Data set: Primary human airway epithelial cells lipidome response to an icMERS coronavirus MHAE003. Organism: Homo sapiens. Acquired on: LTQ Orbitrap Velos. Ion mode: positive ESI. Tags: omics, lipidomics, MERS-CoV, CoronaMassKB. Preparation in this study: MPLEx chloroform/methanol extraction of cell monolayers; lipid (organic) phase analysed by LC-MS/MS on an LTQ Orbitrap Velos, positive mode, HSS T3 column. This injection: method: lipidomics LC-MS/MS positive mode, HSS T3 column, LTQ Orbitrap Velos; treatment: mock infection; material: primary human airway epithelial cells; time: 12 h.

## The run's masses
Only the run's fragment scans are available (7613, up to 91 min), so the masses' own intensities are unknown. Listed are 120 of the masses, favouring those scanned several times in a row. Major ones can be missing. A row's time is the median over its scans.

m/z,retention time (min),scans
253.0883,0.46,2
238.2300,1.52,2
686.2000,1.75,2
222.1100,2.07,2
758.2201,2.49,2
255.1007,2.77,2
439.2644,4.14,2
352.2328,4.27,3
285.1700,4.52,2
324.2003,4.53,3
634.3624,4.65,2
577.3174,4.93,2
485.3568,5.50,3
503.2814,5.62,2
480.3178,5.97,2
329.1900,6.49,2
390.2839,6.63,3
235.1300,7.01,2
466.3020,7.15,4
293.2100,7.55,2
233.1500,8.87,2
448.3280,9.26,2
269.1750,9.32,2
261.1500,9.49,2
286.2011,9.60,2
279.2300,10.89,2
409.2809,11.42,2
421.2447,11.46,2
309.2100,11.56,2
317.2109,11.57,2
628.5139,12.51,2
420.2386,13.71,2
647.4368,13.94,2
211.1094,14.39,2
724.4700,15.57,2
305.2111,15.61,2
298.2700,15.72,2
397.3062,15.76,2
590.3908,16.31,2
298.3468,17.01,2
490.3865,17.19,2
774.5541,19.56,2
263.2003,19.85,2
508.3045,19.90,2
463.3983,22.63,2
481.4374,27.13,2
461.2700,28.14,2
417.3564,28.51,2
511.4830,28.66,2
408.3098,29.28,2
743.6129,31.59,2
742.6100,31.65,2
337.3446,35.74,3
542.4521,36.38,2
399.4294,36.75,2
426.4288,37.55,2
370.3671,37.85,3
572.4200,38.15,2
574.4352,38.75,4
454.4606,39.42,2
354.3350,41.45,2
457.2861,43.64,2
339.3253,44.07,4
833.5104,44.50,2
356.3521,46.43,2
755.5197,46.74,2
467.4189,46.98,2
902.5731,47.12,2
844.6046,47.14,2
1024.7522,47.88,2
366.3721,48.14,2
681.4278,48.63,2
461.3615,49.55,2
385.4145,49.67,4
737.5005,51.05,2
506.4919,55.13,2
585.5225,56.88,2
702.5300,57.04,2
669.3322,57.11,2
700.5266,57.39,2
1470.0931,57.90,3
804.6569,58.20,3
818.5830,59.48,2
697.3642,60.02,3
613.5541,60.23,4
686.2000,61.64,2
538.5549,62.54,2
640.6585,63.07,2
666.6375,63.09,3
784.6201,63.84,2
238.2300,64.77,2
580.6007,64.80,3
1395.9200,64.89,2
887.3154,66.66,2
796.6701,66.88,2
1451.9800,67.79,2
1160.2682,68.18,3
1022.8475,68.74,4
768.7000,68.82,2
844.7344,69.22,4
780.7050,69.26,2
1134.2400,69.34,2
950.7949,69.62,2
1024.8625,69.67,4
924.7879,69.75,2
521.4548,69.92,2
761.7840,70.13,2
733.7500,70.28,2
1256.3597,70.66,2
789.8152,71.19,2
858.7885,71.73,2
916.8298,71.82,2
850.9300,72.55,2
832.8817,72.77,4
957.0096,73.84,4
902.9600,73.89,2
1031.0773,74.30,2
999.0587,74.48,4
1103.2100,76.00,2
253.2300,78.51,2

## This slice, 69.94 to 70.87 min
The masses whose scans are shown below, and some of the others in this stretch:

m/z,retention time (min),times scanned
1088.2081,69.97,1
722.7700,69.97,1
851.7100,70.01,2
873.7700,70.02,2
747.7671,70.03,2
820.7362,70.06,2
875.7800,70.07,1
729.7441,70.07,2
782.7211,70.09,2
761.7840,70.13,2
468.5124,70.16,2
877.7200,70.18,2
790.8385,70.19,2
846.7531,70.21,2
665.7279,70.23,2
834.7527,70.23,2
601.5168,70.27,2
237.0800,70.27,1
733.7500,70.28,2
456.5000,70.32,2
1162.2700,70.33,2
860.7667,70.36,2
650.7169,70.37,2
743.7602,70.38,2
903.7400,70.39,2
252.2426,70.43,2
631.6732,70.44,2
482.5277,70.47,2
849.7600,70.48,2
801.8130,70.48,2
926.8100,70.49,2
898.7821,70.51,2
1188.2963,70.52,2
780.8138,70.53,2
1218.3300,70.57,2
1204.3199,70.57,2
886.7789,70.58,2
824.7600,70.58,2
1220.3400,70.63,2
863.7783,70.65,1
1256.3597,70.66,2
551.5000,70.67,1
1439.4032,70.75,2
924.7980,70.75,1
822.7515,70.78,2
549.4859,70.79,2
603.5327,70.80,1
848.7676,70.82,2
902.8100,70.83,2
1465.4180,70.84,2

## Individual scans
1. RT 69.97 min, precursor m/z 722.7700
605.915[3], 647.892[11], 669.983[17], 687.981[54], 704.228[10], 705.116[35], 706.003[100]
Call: Best ion formula, uncertain: C48H100NO2+. A better scan would help confirm this. Much of the strong signal is not assigned to this ion.

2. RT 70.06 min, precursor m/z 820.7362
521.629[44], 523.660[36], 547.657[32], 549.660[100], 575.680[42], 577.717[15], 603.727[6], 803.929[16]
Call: Composition C51H98NO6+; not identified further. A better scan would help confirm this.

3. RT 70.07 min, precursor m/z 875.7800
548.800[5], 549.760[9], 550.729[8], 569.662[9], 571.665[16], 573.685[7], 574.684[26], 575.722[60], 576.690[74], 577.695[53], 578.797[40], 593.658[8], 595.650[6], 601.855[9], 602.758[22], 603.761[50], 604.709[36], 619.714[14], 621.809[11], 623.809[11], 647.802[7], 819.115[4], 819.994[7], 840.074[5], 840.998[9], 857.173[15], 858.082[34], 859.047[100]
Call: Best ion formula, uncertain: C55H104NO6+. The selected precursor is its M+1 isotope peak.

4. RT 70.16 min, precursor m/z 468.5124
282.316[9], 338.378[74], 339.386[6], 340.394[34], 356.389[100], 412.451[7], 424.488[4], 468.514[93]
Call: Likely formula C31H66NO ([M]+, ion C31H66NO+). Confidence 0.85.
Annotated peaks: m/z 468.514 C31H66NO+ precursor | m/z 424.488 C29H62N+ loss of C2H4O | m/z 412.451 C27H58NO+ loss of C4H8 | m/z 356.389 C23H50NO+ | m/z 340.394 C23H50N+ | m/z 338.378 C23H48N+ | m/z 282.316 C19H40N+

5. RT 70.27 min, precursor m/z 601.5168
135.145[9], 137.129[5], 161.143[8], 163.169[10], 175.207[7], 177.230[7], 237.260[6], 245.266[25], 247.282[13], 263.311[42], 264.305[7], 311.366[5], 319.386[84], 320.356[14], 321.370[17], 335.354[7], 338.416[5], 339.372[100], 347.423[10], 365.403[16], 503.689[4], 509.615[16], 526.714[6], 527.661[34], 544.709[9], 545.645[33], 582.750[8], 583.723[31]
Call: Best ion formula, uncertain: C39H69O4+. A better scan would help confirm this.

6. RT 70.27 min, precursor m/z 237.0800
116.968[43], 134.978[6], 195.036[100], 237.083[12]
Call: Reads as inorganic or metal-containing ion. Confidence 0.93.

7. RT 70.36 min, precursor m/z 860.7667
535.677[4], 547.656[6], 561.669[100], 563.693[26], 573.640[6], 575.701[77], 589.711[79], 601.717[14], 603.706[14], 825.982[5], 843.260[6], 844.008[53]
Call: Composition C54H102NO6+; not identified further. A better scan would help confirm this.

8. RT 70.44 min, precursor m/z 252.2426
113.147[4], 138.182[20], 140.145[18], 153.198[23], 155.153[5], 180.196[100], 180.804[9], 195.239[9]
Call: Best ion formula, uncertain: C15H30N3+. A better scan would help confirm this. Much of the strong signal is not assigned to this ion.

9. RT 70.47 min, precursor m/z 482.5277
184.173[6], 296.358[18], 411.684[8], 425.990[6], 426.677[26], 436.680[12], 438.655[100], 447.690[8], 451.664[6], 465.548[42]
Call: Composition C32H68NO+; not identified further. A better scan would help confirm this.

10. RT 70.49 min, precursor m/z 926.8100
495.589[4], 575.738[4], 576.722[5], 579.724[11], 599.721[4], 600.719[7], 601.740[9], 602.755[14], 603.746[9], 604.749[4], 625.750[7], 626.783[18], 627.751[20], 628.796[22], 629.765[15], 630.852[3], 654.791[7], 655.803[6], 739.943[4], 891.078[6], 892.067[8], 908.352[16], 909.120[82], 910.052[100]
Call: Best ion formula, uncertain: C59H106NO6+. The selected precursor is its M+2 isotope peak.

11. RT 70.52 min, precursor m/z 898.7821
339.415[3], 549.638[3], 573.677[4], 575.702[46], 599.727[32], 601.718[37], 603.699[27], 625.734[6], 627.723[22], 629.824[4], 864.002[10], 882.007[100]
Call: Best ion formula, uncertain: C57H104NO6+.

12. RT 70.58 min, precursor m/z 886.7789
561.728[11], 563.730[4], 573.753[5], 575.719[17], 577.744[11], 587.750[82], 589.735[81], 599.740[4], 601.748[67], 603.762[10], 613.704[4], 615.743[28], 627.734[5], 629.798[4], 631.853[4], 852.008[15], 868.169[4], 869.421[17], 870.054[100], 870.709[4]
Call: Composition C56H104NO6+; not identified further. A better scan would help confirm this.

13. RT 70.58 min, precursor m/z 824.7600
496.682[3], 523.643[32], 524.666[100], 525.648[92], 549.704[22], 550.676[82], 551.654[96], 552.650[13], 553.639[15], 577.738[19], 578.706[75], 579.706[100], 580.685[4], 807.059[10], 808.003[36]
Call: Best ion formula, uncertain: C51H100NO6+. The selected precursor is its M+2 isotope peak.

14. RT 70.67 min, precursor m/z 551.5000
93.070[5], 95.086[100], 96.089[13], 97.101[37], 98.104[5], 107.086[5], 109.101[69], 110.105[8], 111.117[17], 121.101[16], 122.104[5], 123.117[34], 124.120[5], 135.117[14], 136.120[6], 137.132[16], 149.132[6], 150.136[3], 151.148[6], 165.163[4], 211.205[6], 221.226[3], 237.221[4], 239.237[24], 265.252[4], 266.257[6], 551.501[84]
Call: Best ion formula, uncertain: C35H67O4+. A better scan would help confirm this. Confidence 0.65.
Annotated peaks: m/z 551.501 C35H67O4+ precursor | m/z 265.252 C18H33O+ | m/z 239.237 C16H31O+ | m/z 211.205 C14H27O+ | m/z 165.163 C12H21+ | m/z 151.148 C11H19+ | m/z 149.132 C11H17+ | m/z 137.132 C10H17+ | m/z 135.117 C10H15+ | m/z 123.117 C9H15+ | m/z 121.101 C9H13+ | m/z 111.117 C8H15+ | m/z 109.101 C8H13+ | m/z 107.086 C8H11+ | m/z 97.101 C7H13+ | m/z 95.086 C7H11+ | m/z 93.070 C7H9+

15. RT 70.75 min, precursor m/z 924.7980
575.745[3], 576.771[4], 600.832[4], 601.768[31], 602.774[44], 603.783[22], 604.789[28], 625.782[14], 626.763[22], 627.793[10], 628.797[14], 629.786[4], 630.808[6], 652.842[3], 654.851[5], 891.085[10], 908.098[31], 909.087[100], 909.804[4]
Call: Composition C57H107NNaO6+; not identified further. Another ion of the same compound would help confirm this.

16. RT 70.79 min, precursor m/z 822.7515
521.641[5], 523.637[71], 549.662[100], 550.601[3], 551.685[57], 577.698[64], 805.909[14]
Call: Composition C51H100NO6+; not identified further. A better scan would help confirm this.

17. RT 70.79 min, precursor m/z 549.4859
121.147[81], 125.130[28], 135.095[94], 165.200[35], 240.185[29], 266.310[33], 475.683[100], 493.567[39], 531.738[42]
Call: Composition C35H65O4+; not identified further. A better scan would help confirm this.

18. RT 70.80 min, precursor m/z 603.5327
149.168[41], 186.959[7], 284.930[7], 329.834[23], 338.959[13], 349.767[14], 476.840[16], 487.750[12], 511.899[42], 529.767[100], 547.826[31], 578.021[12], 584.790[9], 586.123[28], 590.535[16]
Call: Best ion formula, uncertain: C39H71O4+. A better scan would help confirm this.

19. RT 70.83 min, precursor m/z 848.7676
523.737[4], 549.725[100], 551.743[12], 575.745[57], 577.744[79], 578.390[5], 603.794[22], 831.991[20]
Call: Best ion formula, uncertain: C53H102NO6+. A better scan would help confirm this.

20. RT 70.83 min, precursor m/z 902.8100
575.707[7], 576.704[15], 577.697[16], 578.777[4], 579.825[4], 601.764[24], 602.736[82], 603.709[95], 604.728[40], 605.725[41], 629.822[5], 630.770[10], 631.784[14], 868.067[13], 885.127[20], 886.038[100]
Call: Composition C57H108NO6+; not identified further. A better scan would help confirm this.

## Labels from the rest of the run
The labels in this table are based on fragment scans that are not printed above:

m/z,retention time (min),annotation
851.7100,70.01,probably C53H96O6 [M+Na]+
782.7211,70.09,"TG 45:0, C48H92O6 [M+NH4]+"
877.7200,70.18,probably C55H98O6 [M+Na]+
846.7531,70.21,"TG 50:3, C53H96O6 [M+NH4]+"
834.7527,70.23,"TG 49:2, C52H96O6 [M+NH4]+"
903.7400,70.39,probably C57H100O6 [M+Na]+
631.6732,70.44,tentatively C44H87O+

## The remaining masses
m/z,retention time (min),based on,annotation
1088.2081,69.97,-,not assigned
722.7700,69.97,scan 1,tentatively C48H100NO2+ (the spectrum may be mixed)
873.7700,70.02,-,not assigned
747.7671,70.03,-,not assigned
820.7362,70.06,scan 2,probably C51H98NO6+
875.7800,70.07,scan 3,perhaps an isotope peak of C55H104NO6+
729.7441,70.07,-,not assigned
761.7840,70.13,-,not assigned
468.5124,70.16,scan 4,probably C31H66NO [M]+
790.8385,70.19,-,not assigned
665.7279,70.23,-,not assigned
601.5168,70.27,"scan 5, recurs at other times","tentatively C39H69O4+ (perhaps background, or a peak's tail)"
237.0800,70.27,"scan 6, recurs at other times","probably an inorganic or metal-containing ion (perhaps background, or a peak's tail)"
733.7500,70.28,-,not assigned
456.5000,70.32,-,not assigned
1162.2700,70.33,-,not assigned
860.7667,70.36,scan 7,probably C54H102NO6+
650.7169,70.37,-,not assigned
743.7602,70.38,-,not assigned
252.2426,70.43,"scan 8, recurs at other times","tentatively C15H30N3+ (the spectrum may be mixed) (perhaps background, or a peak's tail)"
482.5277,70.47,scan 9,probably C32H68NO+
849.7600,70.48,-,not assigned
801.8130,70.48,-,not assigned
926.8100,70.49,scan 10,perhaps an isotope peak of C59H106NO6+
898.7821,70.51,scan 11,tentatively C57H104NO6+
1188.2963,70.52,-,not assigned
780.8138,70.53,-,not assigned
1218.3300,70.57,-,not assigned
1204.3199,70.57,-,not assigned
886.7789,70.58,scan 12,probably C56H104NO6+
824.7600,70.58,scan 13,perhaps an isotope peak of C51H100NO6+
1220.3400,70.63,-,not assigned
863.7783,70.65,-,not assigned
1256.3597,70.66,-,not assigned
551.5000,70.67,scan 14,tentatively C35H67O4+
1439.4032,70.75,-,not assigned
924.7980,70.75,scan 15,probably C57H107NNaO6+
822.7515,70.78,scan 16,probably C51H100NO6+
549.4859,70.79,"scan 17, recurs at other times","probably C35H65O4+ (perhaps background, or a peak's tail)"
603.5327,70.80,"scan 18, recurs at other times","tentatively C39H71O4+ (perhaps background, or a peak's tail)"
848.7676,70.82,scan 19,tentatively C53H102NO6+
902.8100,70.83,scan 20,probably C57H108NO6+
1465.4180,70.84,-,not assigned